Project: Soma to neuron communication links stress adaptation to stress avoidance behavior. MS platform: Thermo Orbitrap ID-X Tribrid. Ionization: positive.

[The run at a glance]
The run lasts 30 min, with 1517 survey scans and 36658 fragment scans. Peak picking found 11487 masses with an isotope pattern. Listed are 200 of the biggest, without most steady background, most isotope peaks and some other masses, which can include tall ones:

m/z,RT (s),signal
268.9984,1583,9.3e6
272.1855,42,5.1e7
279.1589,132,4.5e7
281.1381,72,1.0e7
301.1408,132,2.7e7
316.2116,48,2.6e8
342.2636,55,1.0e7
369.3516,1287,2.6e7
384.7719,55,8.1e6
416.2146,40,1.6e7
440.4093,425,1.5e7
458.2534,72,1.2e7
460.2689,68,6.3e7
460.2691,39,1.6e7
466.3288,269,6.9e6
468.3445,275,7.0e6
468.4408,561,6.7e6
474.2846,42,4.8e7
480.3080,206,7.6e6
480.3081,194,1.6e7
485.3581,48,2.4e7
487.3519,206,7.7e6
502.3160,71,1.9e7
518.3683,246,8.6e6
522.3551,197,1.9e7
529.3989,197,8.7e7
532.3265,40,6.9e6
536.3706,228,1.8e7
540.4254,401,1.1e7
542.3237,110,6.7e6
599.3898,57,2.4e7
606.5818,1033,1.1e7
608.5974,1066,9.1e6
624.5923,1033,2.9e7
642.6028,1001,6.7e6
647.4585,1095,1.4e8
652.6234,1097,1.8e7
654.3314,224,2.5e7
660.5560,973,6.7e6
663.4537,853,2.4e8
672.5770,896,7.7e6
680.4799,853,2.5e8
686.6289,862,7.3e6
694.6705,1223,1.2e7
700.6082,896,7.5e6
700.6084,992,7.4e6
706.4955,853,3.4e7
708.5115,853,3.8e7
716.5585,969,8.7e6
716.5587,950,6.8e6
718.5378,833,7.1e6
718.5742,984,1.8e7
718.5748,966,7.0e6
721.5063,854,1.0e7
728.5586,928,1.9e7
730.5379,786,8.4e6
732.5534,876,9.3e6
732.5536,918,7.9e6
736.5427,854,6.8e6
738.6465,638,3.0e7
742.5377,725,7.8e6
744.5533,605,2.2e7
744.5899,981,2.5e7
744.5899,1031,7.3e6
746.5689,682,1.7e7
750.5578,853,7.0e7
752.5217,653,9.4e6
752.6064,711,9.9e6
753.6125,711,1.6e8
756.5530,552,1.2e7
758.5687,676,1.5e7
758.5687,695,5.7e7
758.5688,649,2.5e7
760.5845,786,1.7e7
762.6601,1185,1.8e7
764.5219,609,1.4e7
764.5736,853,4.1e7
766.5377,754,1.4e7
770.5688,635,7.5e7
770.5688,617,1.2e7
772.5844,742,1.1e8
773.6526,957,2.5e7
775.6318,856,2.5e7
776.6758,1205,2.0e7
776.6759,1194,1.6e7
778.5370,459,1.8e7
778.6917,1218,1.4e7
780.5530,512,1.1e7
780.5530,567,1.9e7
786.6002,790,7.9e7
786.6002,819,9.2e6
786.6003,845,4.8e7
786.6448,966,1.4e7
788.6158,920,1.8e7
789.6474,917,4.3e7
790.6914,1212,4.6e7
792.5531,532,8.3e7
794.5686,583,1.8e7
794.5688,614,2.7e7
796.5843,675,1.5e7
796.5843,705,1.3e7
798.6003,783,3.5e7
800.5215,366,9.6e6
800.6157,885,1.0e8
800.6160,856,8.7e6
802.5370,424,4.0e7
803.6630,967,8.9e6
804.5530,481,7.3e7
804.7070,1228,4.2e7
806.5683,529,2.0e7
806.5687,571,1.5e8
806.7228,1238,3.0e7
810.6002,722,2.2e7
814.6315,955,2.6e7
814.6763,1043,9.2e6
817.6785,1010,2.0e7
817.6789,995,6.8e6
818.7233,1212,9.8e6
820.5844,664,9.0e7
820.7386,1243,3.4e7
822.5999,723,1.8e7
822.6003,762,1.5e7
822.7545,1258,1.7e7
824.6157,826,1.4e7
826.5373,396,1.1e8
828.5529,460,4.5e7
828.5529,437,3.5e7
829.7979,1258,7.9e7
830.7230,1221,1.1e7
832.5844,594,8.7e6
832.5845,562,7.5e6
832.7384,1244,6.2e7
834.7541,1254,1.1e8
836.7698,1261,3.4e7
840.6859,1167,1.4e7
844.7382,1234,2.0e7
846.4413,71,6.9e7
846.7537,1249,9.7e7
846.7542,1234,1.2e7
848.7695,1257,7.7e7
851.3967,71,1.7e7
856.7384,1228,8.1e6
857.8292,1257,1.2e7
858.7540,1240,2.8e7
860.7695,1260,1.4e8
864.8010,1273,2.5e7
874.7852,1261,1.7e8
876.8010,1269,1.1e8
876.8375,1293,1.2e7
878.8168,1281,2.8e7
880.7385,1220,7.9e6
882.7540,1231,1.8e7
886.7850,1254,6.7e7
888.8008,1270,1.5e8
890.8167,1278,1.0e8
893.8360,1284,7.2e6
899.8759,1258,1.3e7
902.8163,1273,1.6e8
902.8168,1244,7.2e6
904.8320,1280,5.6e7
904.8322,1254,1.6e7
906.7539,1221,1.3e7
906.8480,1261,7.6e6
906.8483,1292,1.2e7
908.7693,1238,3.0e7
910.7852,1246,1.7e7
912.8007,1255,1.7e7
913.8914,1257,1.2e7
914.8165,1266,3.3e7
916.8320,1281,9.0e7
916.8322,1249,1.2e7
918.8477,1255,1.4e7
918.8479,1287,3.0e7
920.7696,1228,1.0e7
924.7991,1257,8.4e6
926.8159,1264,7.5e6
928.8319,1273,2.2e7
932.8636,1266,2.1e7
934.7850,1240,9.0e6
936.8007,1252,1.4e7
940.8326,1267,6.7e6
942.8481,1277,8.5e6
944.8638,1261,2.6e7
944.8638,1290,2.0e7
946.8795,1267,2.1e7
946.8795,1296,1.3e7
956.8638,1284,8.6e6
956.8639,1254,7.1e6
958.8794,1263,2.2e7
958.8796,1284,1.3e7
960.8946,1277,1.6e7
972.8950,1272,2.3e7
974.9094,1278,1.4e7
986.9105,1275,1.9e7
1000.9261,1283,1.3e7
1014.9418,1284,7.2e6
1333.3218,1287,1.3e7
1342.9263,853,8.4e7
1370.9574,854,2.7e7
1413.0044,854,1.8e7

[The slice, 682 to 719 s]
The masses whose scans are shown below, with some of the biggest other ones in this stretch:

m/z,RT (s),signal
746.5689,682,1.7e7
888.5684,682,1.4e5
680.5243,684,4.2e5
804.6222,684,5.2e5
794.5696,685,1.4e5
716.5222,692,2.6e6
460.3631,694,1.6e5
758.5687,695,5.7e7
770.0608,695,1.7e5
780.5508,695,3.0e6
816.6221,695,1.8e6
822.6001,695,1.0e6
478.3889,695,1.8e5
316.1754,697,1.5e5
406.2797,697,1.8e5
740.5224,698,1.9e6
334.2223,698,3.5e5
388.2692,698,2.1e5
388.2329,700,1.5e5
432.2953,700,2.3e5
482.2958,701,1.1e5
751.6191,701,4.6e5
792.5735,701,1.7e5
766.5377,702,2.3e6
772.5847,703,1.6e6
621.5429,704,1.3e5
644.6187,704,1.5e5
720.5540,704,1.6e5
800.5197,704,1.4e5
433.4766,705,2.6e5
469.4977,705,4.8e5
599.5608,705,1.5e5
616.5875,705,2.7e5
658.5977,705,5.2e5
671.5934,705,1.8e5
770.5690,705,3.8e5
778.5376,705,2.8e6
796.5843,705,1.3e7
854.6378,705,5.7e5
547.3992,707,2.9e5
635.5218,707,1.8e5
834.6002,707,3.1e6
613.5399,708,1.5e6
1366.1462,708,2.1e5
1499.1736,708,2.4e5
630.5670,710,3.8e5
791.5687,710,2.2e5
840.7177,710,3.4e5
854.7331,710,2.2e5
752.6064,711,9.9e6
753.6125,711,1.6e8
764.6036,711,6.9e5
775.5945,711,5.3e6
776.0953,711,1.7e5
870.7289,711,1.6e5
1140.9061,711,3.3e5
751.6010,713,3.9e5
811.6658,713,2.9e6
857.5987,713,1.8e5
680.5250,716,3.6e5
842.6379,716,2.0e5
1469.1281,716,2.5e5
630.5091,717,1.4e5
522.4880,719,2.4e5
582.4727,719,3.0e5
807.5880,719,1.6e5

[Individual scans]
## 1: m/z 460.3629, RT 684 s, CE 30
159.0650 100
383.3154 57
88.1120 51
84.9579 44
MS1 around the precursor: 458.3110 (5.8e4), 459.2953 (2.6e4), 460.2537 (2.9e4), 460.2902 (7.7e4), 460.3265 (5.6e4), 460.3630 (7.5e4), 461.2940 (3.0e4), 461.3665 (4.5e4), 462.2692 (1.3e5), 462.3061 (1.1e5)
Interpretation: Composition C25H50NO6+; not identified further. Estimated probability 0.96.
Peak assignments: 159.0650 = C7H11O4+; 383.3154 = C23H43O4+ (C2H7NO2 lost)

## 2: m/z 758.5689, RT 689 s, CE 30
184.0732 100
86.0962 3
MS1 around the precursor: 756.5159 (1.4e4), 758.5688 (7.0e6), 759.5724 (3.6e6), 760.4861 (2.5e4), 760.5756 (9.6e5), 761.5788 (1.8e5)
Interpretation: Lipid PC 34:2 (C42H80NO8P, [M+H]+); chains and positions are not fixed. Estimated probability 0.99.
Peak assignments: 184.0732 = C5H15NO4P+

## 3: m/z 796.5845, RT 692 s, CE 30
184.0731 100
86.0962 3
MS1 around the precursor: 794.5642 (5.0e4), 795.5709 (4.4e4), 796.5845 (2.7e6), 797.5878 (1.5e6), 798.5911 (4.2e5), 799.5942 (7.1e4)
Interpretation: Tentative composition C45H83NO8P+.
Peak assignments: 184.0731 = C5H15NO4P+

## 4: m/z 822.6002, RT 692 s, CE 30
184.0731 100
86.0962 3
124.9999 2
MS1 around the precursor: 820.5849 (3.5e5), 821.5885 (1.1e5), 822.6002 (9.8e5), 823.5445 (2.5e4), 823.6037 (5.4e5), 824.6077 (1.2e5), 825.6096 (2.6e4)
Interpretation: Tentative composition C47H85NO8P+.
Peak assignments: 184.0731 = C5H15NO4P+

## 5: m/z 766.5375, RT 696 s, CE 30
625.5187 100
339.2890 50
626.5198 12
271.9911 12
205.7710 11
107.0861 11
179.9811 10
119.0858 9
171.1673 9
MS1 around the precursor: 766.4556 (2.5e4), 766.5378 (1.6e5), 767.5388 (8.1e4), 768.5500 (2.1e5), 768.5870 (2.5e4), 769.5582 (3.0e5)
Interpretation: phosphatidylethanolamine; PE 38:5; C43H76NO8P; [M+H]+.
Peak assignments: 107.0861 = C8H11+; 119.0858 = C9H11+; 339.2890 = C21H39O3+; 625.5187 = C41H69O4+

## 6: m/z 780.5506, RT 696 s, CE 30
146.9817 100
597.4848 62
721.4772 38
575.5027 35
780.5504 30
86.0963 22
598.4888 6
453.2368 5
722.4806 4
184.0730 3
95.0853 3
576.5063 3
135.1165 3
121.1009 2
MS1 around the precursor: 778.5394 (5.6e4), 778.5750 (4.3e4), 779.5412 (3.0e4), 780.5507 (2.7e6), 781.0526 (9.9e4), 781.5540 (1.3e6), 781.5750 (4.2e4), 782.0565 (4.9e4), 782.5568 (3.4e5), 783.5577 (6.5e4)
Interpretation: Composition C42H80NNaO8P+; not identified further. Estimated probability 0.99.
Peak assignments: 86.0963 = C5H12N+; 146.9817 = C2H5NaO4P+; 453.2368 = C22H39NaO6P+; 575.5027 = C37H67O4+; 721.4772 = C39H71NaO8P+ (C3H9N lost); 780.5504 = C42H80NNaO8P+ (precursor)

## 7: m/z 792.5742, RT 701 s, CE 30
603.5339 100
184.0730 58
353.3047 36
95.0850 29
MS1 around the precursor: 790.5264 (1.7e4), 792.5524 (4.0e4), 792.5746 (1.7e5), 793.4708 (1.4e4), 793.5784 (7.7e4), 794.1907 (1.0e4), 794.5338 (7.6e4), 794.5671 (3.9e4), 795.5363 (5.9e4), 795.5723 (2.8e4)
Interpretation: Composition C42H83NO10P+; not identified further. Estimated probability 0.95.
Peak assignments: 95.0850 = C7H11+; 184.0730 = C5H15NO4P+; 353.3047 = C22H41O3+; 603.5339 = C39H71O4+

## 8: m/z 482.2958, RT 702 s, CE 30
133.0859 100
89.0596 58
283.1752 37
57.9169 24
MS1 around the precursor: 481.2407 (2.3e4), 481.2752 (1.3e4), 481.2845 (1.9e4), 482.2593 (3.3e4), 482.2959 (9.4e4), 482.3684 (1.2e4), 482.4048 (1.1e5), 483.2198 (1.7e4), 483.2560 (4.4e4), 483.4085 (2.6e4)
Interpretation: Tentative composition C22H44NO10+. The call may need more than this one scan. Estimated probability 0.82. The spectrum may be mixed.
Peak assignments: 89.0596 = C4H9O2+; 133.0859 = C6H13O3+; 283.1752 = C12H27O7+

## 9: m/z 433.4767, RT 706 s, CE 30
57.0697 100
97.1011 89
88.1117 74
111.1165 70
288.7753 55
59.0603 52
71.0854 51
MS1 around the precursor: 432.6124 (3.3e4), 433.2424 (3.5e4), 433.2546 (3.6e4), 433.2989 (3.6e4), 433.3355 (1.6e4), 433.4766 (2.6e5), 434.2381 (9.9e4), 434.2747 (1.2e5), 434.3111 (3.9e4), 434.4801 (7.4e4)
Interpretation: Tentative composition C31H61+. This scan alone may not settle the call. Estimated probability 0.83. The spectrum may be mixed.
Peak assignments: 57.0697 = C4H9+; 71.0854 = C5H11+; 97.1011 = C7H13+; 111.1165 = C8H15+

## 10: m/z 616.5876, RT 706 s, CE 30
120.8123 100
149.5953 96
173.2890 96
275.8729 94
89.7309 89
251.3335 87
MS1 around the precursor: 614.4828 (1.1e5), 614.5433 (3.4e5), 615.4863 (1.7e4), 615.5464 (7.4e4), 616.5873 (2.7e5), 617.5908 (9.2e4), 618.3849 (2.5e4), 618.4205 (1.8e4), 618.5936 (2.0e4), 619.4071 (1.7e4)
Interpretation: Tentative composition C37H78NO5+. Another ion of the same compound would help confirm this. Some main peaks are unassigned, so the spectrum may be mixed.

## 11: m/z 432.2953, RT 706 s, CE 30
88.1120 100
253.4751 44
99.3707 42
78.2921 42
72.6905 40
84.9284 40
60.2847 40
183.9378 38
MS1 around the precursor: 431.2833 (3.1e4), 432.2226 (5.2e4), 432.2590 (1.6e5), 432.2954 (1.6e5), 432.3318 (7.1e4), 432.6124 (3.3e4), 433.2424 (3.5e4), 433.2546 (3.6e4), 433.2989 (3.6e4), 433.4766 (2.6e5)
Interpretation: Tentative composition C22H42NO7+. This scan alone may not settle the call. Some main peaks are unassigned, so the spectrum may be mixed. The spectrum may be mixed.

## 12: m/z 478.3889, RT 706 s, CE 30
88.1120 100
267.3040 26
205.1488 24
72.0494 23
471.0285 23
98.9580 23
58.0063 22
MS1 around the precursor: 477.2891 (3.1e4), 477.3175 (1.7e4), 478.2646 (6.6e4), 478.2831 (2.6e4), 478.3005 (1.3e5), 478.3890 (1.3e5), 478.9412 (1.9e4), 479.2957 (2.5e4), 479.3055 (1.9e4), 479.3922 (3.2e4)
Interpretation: Tentative composition C29H52NO4+. Estimated probability 0.65. The spectrum may be mixed.
Peak assignments: 88.1120 = C5H14N+; 267.3040 = C19H39+

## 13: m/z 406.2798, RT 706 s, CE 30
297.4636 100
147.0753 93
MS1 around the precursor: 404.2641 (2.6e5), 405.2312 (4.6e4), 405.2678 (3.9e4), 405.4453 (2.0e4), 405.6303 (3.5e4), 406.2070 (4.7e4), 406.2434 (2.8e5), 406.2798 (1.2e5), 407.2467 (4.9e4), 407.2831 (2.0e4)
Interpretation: Composition C20H40NO7+; not identified further. This scan alone may not settle the call. Some main peaks are unassigned, so the spectrum may be mixed. The spectrum may be mixed.

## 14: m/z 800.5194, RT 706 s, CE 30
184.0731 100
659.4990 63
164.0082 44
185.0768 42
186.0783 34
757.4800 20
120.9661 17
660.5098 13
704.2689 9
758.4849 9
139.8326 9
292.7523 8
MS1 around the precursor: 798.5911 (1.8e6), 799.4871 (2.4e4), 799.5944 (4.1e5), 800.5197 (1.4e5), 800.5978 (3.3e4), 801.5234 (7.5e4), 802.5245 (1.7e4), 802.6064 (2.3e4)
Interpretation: Composition C44H76NNaO8P+; not identified further. Estimated probability 0.95.
Peak assignments: 164.0082 = C2H8NNaO4P+; 659.4990 = C42H68NaO4+

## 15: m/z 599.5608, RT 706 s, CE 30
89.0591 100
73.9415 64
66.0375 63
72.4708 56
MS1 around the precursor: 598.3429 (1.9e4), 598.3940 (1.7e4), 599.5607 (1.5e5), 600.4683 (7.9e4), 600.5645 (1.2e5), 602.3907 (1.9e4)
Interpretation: Tentative composition C37H75O5+. This scan alone may not settle the call. Some main peaks are unassigned, so the spectrum may be mixed.

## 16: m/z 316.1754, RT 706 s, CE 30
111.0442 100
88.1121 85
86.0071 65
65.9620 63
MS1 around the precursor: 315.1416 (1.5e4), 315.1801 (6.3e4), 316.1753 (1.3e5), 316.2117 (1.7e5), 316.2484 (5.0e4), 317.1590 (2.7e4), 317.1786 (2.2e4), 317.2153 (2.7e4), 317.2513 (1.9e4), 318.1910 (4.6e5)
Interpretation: Tentative composition C15H26NO6+. Estimated probability 0.55. The spectrum may be mixed.
Peak assignments: 88.1121 = C5H14N+; 111.0442 = C6H7O2+

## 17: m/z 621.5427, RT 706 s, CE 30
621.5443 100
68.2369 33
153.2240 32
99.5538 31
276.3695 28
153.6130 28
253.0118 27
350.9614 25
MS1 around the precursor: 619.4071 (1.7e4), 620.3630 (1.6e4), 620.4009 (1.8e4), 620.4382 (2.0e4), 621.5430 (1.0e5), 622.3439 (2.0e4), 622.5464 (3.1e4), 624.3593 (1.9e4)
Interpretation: Tentative composition C37H74NaO5+. Another ion of the same compound would help confirm this. Some main peaks are unassigned, so the spectrum may be mixed.

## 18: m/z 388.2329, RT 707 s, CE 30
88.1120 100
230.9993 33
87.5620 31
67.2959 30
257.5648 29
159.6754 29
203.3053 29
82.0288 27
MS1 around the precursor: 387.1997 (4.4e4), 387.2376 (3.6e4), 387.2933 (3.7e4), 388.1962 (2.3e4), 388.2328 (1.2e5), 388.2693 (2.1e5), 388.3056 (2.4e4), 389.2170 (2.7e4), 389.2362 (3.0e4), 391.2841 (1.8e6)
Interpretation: Tentative composition C19H34NO7+. Another ion of the same compound would help confirm this. Some main peaks are unassigned, so the spectrum may be mixed. The spectrum may be mixed.

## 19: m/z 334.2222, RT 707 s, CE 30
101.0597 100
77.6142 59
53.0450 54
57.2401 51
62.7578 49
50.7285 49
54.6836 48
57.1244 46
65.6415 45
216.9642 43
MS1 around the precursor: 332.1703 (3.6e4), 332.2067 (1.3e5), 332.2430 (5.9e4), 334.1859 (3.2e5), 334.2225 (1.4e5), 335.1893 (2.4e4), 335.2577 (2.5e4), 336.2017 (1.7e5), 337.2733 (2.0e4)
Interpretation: Composition C16H32NO6+; not identified further. This scan alone may not settle the call. Some main peaks are unassigned, so the spectrum may be mixed. The spectrum may be mixed.

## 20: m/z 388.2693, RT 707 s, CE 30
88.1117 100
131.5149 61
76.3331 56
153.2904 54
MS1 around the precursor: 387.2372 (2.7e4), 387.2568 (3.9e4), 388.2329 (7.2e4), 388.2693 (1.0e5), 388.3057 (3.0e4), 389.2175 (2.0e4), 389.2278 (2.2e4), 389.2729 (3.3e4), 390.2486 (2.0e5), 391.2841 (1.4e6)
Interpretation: Composition C20H38NO6+; not identified further. Another ion of the same compound would help confirm this. Some main peaks are unassigned, so the spectrum may be mixed.

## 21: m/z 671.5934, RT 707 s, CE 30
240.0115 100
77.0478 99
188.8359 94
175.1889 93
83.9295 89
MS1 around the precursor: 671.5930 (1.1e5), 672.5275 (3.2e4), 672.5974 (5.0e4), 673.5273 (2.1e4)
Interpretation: Tentative composition C39H79N2O6+. Another ion of the same compound would help confirm this. Some main peaks are unassigned, so the spectrum may be mixed.

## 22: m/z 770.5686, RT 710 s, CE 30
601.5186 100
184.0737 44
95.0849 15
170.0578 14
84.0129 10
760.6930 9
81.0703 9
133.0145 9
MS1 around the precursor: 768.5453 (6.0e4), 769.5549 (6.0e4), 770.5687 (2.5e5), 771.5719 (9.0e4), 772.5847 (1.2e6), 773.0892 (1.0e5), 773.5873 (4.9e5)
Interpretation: Lipid PE 38:3 (C43H80NO8P, [M+H]+); chains and positions are not fixed. Estimated probability 0.96.
Peak assignments: 81.0703 = C6H9+; 95.0849 = C7H11+; 170.0578 = C4H13NO4P+; 184.0737 = C5H15NO4P+; 601.5186 = C39H69O4+

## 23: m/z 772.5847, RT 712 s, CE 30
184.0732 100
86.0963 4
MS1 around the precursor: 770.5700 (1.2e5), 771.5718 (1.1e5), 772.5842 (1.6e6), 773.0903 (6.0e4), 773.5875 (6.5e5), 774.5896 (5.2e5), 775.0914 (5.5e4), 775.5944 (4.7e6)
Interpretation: Composition C43H83NO8P+; not identified further. Estimated probability 1.00. Class: Glycerophospholipids.
Peak assignments: 184.0732 = C5H15NO4P+

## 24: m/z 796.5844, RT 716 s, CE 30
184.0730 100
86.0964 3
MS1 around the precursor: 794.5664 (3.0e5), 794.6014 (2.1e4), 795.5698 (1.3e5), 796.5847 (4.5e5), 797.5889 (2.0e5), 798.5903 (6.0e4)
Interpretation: Composition C45H83NO8P+; not identified further. Estimated probability 1.00. Class: Glycerophospholipids.
Peak assignments: 184.0730 = C5H15NO4P+

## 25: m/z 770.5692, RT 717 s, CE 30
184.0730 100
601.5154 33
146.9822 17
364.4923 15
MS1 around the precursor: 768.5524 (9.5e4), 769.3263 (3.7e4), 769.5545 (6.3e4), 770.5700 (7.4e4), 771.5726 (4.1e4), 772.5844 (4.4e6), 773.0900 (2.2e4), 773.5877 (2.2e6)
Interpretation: Tentatively PE-NMe2(18:2(9Z,12Z)/18:1(9Z)), CCCCCC=CCC=CCCCCCCCC(=O)OCC(COP(=O)(O)OCCN(C)C)OC(=O)CCCCCCCC=CCCCCCCCC or a related isomer (C43H80NO8P, [M+H]+). Estimated probability 0.52.
Peak assignments: 184.0730 = C5H15NO4P+

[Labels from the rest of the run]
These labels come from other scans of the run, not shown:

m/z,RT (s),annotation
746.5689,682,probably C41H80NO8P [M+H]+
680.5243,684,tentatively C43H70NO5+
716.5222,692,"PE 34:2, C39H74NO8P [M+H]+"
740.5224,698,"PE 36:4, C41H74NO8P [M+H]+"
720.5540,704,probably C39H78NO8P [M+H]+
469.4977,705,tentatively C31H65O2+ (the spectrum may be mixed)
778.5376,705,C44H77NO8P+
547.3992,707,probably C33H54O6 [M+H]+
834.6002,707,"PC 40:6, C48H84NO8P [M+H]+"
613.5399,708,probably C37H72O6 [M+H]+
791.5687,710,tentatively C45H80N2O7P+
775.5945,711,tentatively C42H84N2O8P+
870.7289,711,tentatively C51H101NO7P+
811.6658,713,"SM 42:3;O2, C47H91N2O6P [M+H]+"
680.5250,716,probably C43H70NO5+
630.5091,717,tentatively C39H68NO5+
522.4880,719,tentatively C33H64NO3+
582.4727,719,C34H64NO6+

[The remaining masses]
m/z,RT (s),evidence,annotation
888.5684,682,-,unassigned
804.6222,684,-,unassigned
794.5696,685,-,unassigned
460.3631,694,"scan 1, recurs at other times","C25H50NO6+ (perhaps background, or a peak's tail)"
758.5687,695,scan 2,"PC 34:2, C42H80NO8P [M+H]+"
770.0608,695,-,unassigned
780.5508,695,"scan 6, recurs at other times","C42H80NNaO8P+ (perhaps background, or a peak's tail)"
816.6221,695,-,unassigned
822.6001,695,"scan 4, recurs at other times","tentatively C47H85NO8P+ (perhaps background, or a peak's tail)"
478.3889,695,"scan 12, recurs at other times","tentatively C29H52NO4+ (the spectrum may be mixed) (perhaps background, or a peak's tail)"
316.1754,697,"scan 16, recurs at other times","tentatively C15H26NO6+ (the spectrum may be mixed) (perhaps background, or a peak's tail)"
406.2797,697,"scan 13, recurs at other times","probably C20H40NO7+ (the spectrum may be mixed) (perhaps background, or a peak's tail)"
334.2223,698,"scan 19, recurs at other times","probably C16H32NO6+ (the spectrum may be mixed) (perhaps background, or a peak's tail)"
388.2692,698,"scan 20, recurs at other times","probably C20H38NO6+ (the spectrum may be mixed) (perhaps background, or a peak's tail)"
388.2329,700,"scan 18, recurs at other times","tentatively C19H34NO7+ (the spectrum may be mixed) (perhaps background, or a peak's tail)"
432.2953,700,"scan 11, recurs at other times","tentatively C22H42NO7+ (the spectrum may be mixed) (perhaps background, or a peak's tail)"
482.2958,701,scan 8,tentatively C22H44NO10+ (the spectrum may be mixed)
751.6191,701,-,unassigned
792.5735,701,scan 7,C42H83NO10P+
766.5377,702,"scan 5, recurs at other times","PE 38:5, C43H76NO8P [M+H]+ (perhaps background, or a peak's tail)"
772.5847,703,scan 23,C43H83NO8P+
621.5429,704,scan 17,"tentatively C37H74NaO5+ (the spectrum may be mixed), which with 599.5608 and 616.5875 fits [M+Na]+ of C37H74O5"
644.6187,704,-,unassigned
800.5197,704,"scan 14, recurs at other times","C44H76NNaO8P+ (perhaps background, or a peak's tail)"
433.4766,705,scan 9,tentatively C31H61+ (the spectrum may be mixed)
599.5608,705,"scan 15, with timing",probably [M+H]+ of the molecule that gives 621.5429 (tentatively C37H74O5)
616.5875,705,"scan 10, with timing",probably [M+NH4]+ of the molecule that gives 621.5429 (tentatively C37H74O5)
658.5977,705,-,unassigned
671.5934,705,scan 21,tentatively C39H79N2O6+ (the spectrum may be mixed)
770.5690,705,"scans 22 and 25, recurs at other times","PE 38:3, C43H80NO8P [M+H]+ (perhaps background, or a peak's tail)"
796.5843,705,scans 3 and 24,tentatively C45H83NO8P+
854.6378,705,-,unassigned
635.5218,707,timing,probably [M+Na]+ of the molecule that gives 613.5399 (C37H72O6)
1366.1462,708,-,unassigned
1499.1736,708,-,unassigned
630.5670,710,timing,probably [M+NH4]+ of the molecule that gives 613.5399 (C37H72O6)
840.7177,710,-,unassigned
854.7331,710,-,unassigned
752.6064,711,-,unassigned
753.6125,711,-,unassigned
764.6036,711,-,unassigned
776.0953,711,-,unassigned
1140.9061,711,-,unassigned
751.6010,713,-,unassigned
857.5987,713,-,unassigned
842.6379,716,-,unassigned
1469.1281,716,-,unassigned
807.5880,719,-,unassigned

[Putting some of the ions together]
- At 704 s, 3 masses probably come from one molecule, C37H74O5: 621.5429 [M+Na]+, 599.5608 [M+H]+ and 616.5875 [M+NH4]+.
- At 708 s, 3 masses probably come from one molecule, C37H72O6: 613.5399 [M+H]+, 635.5218 [M+Na]+ and 630.5670 [M+NH4]+.